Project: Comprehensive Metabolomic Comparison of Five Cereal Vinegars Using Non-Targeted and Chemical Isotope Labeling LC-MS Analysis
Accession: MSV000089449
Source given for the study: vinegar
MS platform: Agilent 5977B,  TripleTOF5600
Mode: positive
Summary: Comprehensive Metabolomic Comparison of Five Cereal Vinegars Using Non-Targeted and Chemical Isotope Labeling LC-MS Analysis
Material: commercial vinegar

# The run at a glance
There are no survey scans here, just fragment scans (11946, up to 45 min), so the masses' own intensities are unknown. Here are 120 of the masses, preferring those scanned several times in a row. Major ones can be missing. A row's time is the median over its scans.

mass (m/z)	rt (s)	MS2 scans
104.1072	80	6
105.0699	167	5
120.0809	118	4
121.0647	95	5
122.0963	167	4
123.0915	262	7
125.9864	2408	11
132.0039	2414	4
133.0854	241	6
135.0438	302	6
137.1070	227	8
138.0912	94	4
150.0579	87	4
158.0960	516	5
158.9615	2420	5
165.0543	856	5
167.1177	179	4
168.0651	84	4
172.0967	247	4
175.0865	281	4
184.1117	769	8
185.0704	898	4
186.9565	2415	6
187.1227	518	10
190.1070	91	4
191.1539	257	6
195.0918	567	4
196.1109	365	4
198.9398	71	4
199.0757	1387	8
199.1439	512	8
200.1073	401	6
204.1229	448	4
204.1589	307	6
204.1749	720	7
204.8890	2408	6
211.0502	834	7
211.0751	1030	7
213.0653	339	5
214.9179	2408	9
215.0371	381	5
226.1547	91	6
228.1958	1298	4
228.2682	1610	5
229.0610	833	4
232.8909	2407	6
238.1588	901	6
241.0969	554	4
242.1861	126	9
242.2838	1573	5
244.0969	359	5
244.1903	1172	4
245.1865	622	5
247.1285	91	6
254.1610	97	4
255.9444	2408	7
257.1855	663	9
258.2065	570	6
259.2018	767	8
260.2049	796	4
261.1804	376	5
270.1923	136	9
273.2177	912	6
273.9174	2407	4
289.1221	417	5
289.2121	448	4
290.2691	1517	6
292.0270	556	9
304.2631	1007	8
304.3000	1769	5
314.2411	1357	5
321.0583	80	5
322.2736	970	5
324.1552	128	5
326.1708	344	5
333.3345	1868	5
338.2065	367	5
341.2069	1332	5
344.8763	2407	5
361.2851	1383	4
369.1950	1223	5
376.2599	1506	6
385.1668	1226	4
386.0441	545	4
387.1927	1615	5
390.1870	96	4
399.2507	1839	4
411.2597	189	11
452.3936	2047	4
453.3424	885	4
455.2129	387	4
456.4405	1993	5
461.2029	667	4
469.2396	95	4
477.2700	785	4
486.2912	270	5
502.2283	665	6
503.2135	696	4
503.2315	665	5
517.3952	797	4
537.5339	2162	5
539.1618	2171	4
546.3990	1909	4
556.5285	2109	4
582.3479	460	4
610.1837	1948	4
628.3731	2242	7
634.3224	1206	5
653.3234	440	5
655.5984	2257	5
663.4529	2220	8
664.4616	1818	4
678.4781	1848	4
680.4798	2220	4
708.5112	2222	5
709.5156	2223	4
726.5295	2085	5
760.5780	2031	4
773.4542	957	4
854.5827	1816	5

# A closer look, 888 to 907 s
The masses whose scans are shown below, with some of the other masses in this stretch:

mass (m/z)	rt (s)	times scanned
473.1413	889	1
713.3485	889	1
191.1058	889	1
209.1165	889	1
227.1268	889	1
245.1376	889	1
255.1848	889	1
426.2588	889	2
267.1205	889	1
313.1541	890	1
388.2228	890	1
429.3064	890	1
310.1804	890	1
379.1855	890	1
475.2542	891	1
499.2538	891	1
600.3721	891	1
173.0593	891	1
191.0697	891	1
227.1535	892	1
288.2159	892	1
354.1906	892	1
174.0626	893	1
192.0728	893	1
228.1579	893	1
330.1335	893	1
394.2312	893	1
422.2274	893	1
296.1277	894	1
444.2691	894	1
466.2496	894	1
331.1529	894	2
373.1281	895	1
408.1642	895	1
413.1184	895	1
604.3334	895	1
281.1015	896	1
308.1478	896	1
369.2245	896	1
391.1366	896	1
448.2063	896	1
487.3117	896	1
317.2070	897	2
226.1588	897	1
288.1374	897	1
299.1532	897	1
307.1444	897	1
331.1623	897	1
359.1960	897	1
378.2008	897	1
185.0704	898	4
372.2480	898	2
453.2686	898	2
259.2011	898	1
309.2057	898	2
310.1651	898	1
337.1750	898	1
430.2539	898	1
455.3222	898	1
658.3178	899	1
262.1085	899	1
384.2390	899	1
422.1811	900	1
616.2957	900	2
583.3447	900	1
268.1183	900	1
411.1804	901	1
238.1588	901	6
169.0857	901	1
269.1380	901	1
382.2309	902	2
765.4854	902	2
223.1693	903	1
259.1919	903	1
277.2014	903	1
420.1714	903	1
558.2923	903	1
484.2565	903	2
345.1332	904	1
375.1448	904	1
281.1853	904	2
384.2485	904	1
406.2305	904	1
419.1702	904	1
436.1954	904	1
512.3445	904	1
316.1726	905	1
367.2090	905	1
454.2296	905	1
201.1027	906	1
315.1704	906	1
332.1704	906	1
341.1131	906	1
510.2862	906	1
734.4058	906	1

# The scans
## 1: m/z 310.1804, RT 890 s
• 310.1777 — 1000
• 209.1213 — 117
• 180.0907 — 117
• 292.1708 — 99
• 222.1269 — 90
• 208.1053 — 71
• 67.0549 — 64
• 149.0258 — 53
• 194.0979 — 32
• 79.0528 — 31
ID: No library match. No confident formula. Precursor loses H2O to 292.1708. Low-mass fragments fit 67.0549 C5H7+.

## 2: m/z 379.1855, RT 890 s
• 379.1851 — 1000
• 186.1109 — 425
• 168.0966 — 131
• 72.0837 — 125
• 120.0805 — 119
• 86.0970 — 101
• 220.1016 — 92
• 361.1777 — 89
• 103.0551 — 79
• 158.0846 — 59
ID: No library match. No confident formula. Precursor loses H2O to 361.1777. Low-mass fragments fit 120.0805 C8H10N+, 103.0551 C8H7+, 86.0970 C5H12N+. Commonly read as 120.0805 (phenylalanine immonium), 86.0970 (leucine or isoleucine immonium), though other structures fit.

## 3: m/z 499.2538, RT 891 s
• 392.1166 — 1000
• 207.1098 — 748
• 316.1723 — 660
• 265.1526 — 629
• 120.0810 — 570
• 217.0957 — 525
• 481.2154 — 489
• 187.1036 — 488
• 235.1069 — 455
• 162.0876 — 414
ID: Tentative composition C26H35N4O6+. Confidence 0.54.
Peak assignments:
- 120.0810 C8H10N+
- 162.0876 C5H12N3O3+
- 207.1098 C6H15N4O4+
- 235.1069 C12H15N2O3+
- 316.1723 C22H22NO+

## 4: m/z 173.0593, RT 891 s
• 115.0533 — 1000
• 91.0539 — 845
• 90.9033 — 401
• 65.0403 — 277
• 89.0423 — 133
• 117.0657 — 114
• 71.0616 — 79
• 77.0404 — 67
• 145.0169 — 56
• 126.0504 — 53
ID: The ion is C11H9O2+. Another ion of the same compound would help confirm this.

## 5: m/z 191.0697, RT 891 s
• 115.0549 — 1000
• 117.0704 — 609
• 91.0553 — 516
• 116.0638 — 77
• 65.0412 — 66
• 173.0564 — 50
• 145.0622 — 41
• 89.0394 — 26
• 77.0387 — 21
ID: Likely formula C11H10O3 ([M+H]+, ion C11H11O3+). Confidence 0.91.
Peak assignments:
- 91.0553 C7H7+
- 115.0549 C9H7+ loss of C2H4O3
- 117.0704 C9H9+ loss of C2H2O3

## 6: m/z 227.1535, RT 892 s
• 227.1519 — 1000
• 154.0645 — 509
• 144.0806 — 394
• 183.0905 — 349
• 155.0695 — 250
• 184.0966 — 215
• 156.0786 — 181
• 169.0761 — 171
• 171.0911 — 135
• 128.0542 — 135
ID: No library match. No confident formula. Precursor loses C4H8 to 171.0911. Low-mass fragments fit 144.0806 C10H10N+.

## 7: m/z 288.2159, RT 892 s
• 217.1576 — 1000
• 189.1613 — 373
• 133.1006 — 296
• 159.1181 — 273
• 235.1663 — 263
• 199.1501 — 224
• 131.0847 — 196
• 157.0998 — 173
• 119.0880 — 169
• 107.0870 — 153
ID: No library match. No confident formula.

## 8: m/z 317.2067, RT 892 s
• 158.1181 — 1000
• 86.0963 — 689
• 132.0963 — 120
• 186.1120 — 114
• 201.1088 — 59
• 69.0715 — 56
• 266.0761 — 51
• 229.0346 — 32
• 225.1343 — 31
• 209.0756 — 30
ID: Likely formula C15H28N2O5 ([M+H]+, ion C15H29N2O5+). Confidence 0.97. Class: Carboxylic acids and derivatives.
Peak assignments:
- 86.0963 C5H12N+
- 158.1181 C8H16NO2+
- 186.1120 C9H16NO3+

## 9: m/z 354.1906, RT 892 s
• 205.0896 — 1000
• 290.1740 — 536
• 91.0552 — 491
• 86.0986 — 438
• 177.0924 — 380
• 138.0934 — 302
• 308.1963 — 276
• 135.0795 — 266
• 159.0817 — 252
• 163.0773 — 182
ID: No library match. No confident formula. Precursor loses CH2O2 + H2O to 290.1740. Low-mass fragments fit 91.0552 C7H7+. Commonly read as 91.0552 (benzyl or tropylium), though other structures fit.

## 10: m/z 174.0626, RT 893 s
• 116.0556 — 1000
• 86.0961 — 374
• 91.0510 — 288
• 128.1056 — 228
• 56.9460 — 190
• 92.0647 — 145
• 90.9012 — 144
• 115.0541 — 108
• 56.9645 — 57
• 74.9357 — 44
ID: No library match. No confident formula.

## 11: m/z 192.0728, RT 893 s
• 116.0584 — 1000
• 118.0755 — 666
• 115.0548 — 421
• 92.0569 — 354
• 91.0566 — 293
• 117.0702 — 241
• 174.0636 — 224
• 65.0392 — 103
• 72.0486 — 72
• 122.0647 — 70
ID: The ion is C11H11O3+. The selected precursor is its M+1 isotope peak.

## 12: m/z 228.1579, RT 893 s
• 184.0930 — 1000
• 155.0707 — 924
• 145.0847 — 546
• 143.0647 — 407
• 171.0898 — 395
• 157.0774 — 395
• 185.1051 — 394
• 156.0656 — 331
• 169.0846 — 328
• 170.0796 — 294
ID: Tentative composition C15H19N2+. The selected precursor is its M+1 isotope peak.

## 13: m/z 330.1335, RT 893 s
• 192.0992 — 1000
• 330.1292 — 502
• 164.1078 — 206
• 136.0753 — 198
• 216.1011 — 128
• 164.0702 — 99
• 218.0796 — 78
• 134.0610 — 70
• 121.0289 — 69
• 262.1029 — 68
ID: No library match. Tentative formulas, best first: C13H25NNaO5S+ 0.11.

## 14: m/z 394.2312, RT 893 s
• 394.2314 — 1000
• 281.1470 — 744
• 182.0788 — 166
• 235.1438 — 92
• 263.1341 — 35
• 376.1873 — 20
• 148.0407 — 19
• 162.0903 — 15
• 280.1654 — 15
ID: Likely formula C18H33N3O5 ([M+Na]+, ion C18H33N3NaO5+). Confidence 0.98.
Peak assignments:
- 281.1470 C12H22N2NaO4+
- 394.2314 C18H33N3NaO5+ precursor

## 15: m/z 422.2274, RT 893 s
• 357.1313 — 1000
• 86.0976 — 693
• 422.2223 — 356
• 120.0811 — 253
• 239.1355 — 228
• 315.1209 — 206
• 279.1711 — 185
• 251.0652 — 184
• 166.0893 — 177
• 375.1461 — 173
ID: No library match. No confident formula. Low-mass fragments fit 120.0811 C8H10N+, 86.0976 C5H12N+. Commonly read as 120.0811 (phenylalanine immonium), 86.0976 (leucine or isoleucine immonium), though other structures fit.

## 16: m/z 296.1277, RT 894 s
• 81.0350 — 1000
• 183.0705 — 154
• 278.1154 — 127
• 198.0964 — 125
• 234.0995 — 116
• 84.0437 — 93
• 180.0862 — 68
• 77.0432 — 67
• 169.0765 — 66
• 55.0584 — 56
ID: Tentative composition C18H18NO3+. Much of the strong signal is not assigned to this ion.

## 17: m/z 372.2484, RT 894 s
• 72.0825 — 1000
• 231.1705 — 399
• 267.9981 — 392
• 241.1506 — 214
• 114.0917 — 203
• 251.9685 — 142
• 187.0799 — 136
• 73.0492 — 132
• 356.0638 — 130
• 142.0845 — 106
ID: Likely formula C18H33N3O5 ([M+H]+, ion C18H34N3O5+). Much of the strong signal is not assigned to this ion.

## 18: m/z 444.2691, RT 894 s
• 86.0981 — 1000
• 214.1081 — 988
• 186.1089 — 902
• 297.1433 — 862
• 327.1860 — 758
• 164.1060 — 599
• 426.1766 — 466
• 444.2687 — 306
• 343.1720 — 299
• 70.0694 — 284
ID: Tentative composition C21H38N3O7+.

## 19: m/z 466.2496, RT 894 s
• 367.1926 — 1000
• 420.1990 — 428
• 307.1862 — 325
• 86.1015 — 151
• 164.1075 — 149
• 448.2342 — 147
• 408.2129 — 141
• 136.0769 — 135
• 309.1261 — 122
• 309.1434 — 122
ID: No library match. No confident formula. Low-mass fragments fit 136.0769 C8H10NO+.

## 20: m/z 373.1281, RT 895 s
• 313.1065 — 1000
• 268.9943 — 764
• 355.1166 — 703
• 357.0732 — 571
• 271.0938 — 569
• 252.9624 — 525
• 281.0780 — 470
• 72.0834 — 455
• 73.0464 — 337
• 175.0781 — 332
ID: Tentative composition C20H21O7+. Much of the strong signal is not assigned to this ion.

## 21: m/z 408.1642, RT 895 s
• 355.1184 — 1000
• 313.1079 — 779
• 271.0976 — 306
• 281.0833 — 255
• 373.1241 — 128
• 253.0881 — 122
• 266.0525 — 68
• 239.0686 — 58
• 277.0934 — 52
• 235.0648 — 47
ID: Likely formula C20H22O8 ([M+NH4]+, ion C20H26NO8+). Confidence 0.95.
Structure candidates for C20H22O8 [M+NH4]+, most likely first:
- COc1cc(CCC(=O)O)cc(-c2cc(CCC(=O)O)cc(OC)c2O)c1O (0.19)
- not listed (0.81)
Peak assignments:
- 271.0976 C16H15O4+
- 277.0934 C11H17O8+
- 281.0833 C17H13O4+
- 313.1079 C18H17O5+
- 355.1184 C20H19O6+ loss of 2 H2O + NH3

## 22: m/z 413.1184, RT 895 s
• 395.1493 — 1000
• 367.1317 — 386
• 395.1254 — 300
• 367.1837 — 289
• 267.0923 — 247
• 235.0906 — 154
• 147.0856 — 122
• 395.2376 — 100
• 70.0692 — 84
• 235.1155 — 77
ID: Elutes with scan 21, and the two masses fit one molecule, C20H22O8, as [M+NH4]+ there and [M+Na]+ here. So this ion is probably C20H22NaO8+.

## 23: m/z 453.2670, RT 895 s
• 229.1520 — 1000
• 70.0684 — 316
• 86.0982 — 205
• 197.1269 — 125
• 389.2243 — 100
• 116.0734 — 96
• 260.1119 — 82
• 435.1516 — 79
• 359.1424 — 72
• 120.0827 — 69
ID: Tentative composition C22H37N4O6+. A better scan would help confirm this. Much of the strong signal is not assigned to this ion.

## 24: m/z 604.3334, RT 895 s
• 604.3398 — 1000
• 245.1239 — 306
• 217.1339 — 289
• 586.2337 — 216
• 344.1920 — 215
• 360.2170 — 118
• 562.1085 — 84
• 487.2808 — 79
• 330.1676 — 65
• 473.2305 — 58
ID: Likely formula C30H45N5O8 ([M+H]+, ion C30H46N5O8+). Confidence 0.77.
Structure candidates for C30H45N5O8 [M+H]+, most likely first:
- CC(C)CC(NC(=O)C(Cc1ccccc1)NC(=O)C1CCCN1C(=O)C(N)C(C)C)C(=O)NC(CCC(=O)O)C(=O)O (0.15)
- CC(C)CC(NC(=O)C(NC(=O)C1CCCN1C(=O)C(N)Cc1ccccc1)C(C)C)C(=O)NC(CCC(=O)O)C(=O)O (in silico) (0.09)
- CC(C)CC(N)C(=O)N1CCCC1C(=O)NC(CC(=O)O)C(=O)NC(CC(C)C)C(=O)NC(Cc1ccccc1)C(=O)O (0.07)
- CC(C)CC(NC(=O)C1CCCN1C(=O)C(Cc1ccccc1)NC(=O)C(N)CCC(=O)O)C(=O)NC(C(=O)O)C(C)C (0.04)
- not listed (0.65)
Peak assignments:
- 217.1339 C13H17N2O+
- 245.1239 C9H17N4O4+
- 330.1676 C14H24N3O6+
- 344.1920 C14H26N5O5+
- 360.2170 C21H30NO4+
- 473.2305 C25H33N2O7+
- 604.3398 C30H46N5O8+ precursor

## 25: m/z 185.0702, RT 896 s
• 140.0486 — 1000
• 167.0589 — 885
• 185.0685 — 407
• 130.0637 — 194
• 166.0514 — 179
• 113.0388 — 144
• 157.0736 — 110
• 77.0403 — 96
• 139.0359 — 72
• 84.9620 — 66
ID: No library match. No confident formula. Precursor loses CH3NO to 140.0486. Low-mass fragments fit 113.0388 C9H5+.

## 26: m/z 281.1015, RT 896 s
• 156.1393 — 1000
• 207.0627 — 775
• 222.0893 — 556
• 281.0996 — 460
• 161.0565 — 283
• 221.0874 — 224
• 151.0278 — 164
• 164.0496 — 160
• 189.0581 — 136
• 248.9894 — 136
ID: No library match. No confident formula.

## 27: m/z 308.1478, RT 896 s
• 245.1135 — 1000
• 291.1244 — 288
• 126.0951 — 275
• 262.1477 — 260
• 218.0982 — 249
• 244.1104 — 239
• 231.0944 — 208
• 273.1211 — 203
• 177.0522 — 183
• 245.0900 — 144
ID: Tentative composition C16H22NO5+. A better scan would help confirm this. Much of the strong signal is not assigned to this ion.

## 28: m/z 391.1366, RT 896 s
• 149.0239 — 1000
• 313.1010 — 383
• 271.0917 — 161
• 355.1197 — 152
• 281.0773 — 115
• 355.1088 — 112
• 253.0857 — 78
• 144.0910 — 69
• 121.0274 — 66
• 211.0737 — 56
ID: Appears at about the same time as scan 21, and together they fit one molecule, C20H22O8, as [M+NH4]+ there and [M+H]+ here. So this ion is probably C20H23O8+.
Peak assignments:
- 149.0239 C8H5O3+
- 253.0857 C16H13O3+
- 355.1197 C20H19O6+ loss of 2 H2O

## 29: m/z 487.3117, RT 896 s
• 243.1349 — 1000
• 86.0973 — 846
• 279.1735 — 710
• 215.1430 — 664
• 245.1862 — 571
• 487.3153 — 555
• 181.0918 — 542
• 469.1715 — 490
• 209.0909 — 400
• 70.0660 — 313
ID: Tentative composition C23H43N4O7+. The call may need more than this one scan. Confidence 0.65.
Peak assignments:
- 70.0660 C4H8N+
- 86.0973 C5H12N+
- 215.1430 C15H19O+
- 243.1349 C11H19N2O4+
- 245.1862 C12H25N2O3+
- 279.1735 C20H23O+
- 487.3153 C23H43N4O7+ precursor

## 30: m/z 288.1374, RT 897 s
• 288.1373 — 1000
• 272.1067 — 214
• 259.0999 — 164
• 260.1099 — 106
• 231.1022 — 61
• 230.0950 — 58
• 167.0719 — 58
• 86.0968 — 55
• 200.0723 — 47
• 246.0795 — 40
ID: Tentative composition C20H18NO+.

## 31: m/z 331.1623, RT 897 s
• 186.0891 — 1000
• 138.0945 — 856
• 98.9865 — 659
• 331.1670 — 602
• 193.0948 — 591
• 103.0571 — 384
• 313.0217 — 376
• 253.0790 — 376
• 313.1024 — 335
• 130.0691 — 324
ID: Tentative composition C16H24N2NaO4+.

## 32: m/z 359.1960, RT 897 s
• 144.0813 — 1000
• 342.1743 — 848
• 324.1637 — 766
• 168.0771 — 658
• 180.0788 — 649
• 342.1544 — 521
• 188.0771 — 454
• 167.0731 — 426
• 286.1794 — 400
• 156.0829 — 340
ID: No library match. No confident formula. Low-mass fragments fit 144.0813 C10H10N+.

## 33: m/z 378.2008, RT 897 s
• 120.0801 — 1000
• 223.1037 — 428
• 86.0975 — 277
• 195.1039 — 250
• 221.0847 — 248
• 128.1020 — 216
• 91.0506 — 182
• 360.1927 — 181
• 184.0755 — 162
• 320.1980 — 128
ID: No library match. No confident formula. Precursor loses H2O to 360.1927. Low-mass fragments fit 86.0975 C5H12N+.

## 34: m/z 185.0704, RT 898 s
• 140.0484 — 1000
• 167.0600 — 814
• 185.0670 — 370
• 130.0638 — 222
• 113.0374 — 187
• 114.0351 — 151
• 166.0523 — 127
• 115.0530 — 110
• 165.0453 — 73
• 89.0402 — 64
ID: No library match. No confident formula. Precursor loses H2O to 167.0600, CH3NO to 140.0484.

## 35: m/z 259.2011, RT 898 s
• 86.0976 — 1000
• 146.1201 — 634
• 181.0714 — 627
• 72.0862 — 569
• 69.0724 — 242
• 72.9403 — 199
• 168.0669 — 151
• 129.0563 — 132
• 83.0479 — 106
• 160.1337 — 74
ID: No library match. No confident formula. Low-mass fragments fit 86.0976 C5H12N+. Commonly read as 86.0976 (leucine or isoleucine immonium), though other structures fit.

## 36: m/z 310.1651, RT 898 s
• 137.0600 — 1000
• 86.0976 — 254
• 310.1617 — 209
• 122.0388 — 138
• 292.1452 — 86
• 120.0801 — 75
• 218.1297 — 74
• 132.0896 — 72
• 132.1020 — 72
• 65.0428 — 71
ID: Tentative composition C16H24NO5+. Confidence 0.69.
Peak assignments:
- 86.0976 C5H12N+
- 120.0801 C8H10N+
- 132.1020 C6H14NO2+
- 137.0600 C8H9O2+

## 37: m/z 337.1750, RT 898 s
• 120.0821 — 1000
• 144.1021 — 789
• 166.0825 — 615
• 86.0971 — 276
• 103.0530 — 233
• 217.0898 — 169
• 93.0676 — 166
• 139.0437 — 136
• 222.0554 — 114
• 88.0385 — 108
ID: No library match. No confident formula. Low-mass fragments fit 120.0821 C8H10N+, 88.0385 C3H6NO2+, 86.0971 C5H12N+. Commonly read as 120.0821 (phenylalanine immonium), 86.0971 (leucine or isoleucine immonium), though other structures fit.

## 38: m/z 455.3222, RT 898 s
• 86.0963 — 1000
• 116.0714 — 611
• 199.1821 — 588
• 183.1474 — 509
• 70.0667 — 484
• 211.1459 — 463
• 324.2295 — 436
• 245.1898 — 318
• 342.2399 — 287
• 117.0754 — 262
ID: Tentative composition C23H43N4O5+. Confidence 0.80.
Structure candidates for C23H42N4O5 [M+H]+, most likely first:
- Ile-Ile-Ile-Pro, CCC(C)C(N)C(=O)NC(C(=O)NC(C(=O)N1CCCC1C(=O)O)C(C)CC)C(C)CC (0.19)
- CC(C)CC(N)C(=O)NC(CC(C)C)C(=O)NC(CC(C)C)C(=O)N1CCCC1C(=O)O (0.04)
- not listed (0.77)
Peak assignments:
- 86.0963 C5H12N+
- 116.0714 C5H10NO2+
- 199.1821 C11H23N2O+
- 211.1459 C11H19N2O2+
- 245.1898 C17H25O+
- 324.2295 C17H30N3O3+
- 342.2399 C17H32N3O4+

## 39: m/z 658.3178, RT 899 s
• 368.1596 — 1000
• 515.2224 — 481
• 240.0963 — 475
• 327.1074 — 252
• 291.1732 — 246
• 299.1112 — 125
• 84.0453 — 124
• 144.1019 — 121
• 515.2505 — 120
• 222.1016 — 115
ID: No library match. No confident formula. Low-mass fragments fit 84.0453 C4H6NO+.

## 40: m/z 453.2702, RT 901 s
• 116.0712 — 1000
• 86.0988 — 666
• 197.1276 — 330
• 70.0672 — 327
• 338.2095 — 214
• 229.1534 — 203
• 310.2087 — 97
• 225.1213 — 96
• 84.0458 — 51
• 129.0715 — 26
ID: Likely formula C22H36N4O6 ([M+H]+, ion C22H37N4O6+). Confidence 0.80.
Peak assignments:
- 116.0712 C5H10NO2+
- 197.1276 C10H17N2O2+
- 338.2095 C17H28N3O4+

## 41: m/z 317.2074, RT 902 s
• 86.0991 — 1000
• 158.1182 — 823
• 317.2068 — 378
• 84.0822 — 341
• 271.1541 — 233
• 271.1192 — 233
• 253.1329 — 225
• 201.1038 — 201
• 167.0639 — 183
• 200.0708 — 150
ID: Likely formula C15H28N2O5 ([M+H]+, ion C15H29N2O5+). Confidence 0.85. Class: Carboxylic acids and derivatives. A better scan would help confirm this.
Peak assignments:
- 84.0822 C5H10N+
- 158.1182 C8H16NO2+
- 201.1038 C12H13N2O+
- 253.1329 C13H19NO4+•
- 271.1541 C14H23O5+ loss of CH6N2
- 317.2068 C15H29N2O5+ precursor

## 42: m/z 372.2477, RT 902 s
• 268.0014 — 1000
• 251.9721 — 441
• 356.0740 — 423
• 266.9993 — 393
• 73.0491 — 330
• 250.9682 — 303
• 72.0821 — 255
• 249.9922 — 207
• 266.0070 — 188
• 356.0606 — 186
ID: The ion is C18H34N3O5+. A better scan would help confirm this. Much of the strong signal is not assigned to this ion.

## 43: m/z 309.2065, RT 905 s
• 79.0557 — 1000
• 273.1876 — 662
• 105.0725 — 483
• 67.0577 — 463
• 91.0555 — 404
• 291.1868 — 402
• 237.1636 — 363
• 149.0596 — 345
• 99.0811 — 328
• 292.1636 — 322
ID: The ion is C18H29O4+. Much of the strong signal is not assigned to this ion.

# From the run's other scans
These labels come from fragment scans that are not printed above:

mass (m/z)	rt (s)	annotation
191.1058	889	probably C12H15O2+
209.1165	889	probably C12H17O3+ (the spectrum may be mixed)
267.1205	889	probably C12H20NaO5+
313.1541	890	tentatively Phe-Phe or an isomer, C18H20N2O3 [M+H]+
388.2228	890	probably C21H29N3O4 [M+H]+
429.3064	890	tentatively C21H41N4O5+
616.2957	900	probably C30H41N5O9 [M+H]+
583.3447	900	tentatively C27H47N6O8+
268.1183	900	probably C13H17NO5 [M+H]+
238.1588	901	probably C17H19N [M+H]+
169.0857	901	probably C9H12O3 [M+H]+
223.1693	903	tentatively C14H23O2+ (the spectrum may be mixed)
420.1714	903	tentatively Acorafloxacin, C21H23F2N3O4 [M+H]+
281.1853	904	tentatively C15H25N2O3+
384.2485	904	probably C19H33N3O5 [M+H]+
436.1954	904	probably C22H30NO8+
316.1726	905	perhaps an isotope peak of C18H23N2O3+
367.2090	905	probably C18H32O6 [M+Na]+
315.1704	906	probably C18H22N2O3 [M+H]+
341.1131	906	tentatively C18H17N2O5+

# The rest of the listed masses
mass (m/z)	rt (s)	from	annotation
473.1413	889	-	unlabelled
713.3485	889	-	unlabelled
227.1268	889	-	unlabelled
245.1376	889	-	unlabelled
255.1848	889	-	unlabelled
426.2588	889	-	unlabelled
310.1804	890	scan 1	unlabelled
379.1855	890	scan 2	unlabelled
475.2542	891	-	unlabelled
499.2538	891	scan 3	tentatively C26H35N4O6+
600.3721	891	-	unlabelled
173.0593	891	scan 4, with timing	probably [M+H-H2O]+ of the molecule that gives 191.0697 (C11H10O3)
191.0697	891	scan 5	probably C11H10O3 [M+H]+
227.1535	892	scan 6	unlabelled
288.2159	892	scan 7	unlabelled
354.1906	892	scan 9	unlabelled
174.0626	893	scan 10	unlabelled
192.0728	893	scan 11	perhaps an isotope peak of C11H11O3+
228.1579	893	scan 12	perhaps an isotope peak of C15H19N2+
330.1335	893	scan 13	unlabelled
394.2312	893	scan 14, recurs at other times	probably C18H33N3O5 [M+Na]+ (perhaps background, or a peak's tail)
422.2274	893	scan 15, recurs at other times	unlabelled (perhaps background, or a peak's tail)
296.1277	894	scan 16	tentatively C18H18NO3+ (the spectrum may be mixed)
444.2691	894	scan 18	tentatively C21H38N3O7+
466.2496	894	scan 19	unlabelled
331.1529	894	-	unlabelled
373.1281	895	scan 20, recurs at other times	tentatively C20H21O7+ (the spectrum may be mixed) (perhaps background, or a peak's tail)
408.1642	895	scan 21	probably C20H22O8 [M+NH4]+
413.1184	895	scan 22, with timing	probably [M+Na]+ of the molecule that gives 408.1642 (C20H22O8)
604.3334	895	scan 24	probably C30H45N5O8 [M+H]+
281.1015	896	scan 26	unlabelled
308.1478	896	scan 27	tentatively C16H22NO5+ (the spectrum may be mixed)
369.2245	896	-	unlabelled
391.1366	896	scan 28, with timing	probably [M+H]+ of the molecule that gives 408.1642 (C20H22O8)
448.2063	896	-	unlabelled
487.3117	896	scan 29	tentatively C23H43N4O7+
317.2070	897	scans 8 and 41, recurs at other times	probably C15H28N2O5 [M+H]+ (perhaps background, or a peak's tail)
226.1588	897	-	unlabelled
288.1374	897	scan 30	tentatively C20H18NO+
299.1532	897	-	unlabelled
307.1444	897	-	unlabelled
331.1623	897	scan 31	tentatively C16H24N2NaO4+
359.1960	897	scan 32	unlabelled
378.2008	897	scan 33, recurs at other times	unlabelled (perhaps background, or a peak's tail)
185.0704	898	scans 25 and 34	unlabelled
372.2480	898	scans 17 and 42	probably C18H33N3O5 [M+H]+ (the spectrum may be mixed)
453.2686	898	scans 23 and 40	probably C22H36N4O6 [M+H]+
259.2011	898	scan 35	unlabelled
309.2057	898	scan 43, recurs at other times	probably C18H29O4+ (the spectrum may be mixed) (perhaps background, or a peak's tail)
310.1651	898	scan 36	tentatively C16H24NO5+
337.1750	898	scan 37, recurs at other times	unlabelled (perhaps background, or a peak's tail)
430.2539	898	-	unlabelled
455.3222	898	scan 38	tentatively C23H43N4O5+
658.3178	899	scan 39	unlabelled
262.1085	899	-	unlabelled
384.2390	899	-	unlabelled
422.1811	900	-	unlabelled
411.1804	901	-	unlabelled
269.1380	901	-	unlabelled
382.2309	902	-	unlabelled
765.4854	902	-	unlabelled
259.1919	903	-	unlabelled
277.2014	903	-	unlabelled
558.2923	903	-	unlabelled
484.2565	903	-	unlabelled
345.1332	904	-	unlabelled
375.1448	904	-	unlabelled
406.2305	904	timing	probably [M+Na]+ of the molecule that gives 384.2485 (C19H33N3O5)
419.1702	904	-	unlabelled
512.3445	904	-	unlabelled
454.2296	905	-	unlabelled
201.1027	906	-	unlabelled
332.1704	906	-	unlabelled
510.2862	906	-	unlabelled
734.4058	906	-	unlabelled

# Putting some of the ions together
- At 891 s, 2 masses probably come from one molecule, C11H10O3: 191.0697 [M+H]+ and 173.0593 [M+H-H2O]+.
- At 895 s, 3 masses probably come from one molecule, C20H22O8: 408.1642 [M+NH4]+, 391.1366 [M+H]+ and 413.1184 [M+Na]+.
- At 904 s, 2 masses probably come from one molecule, C19H33N3O5: 384.2485 [M+H]+ and 406.2305 [M+Na]+.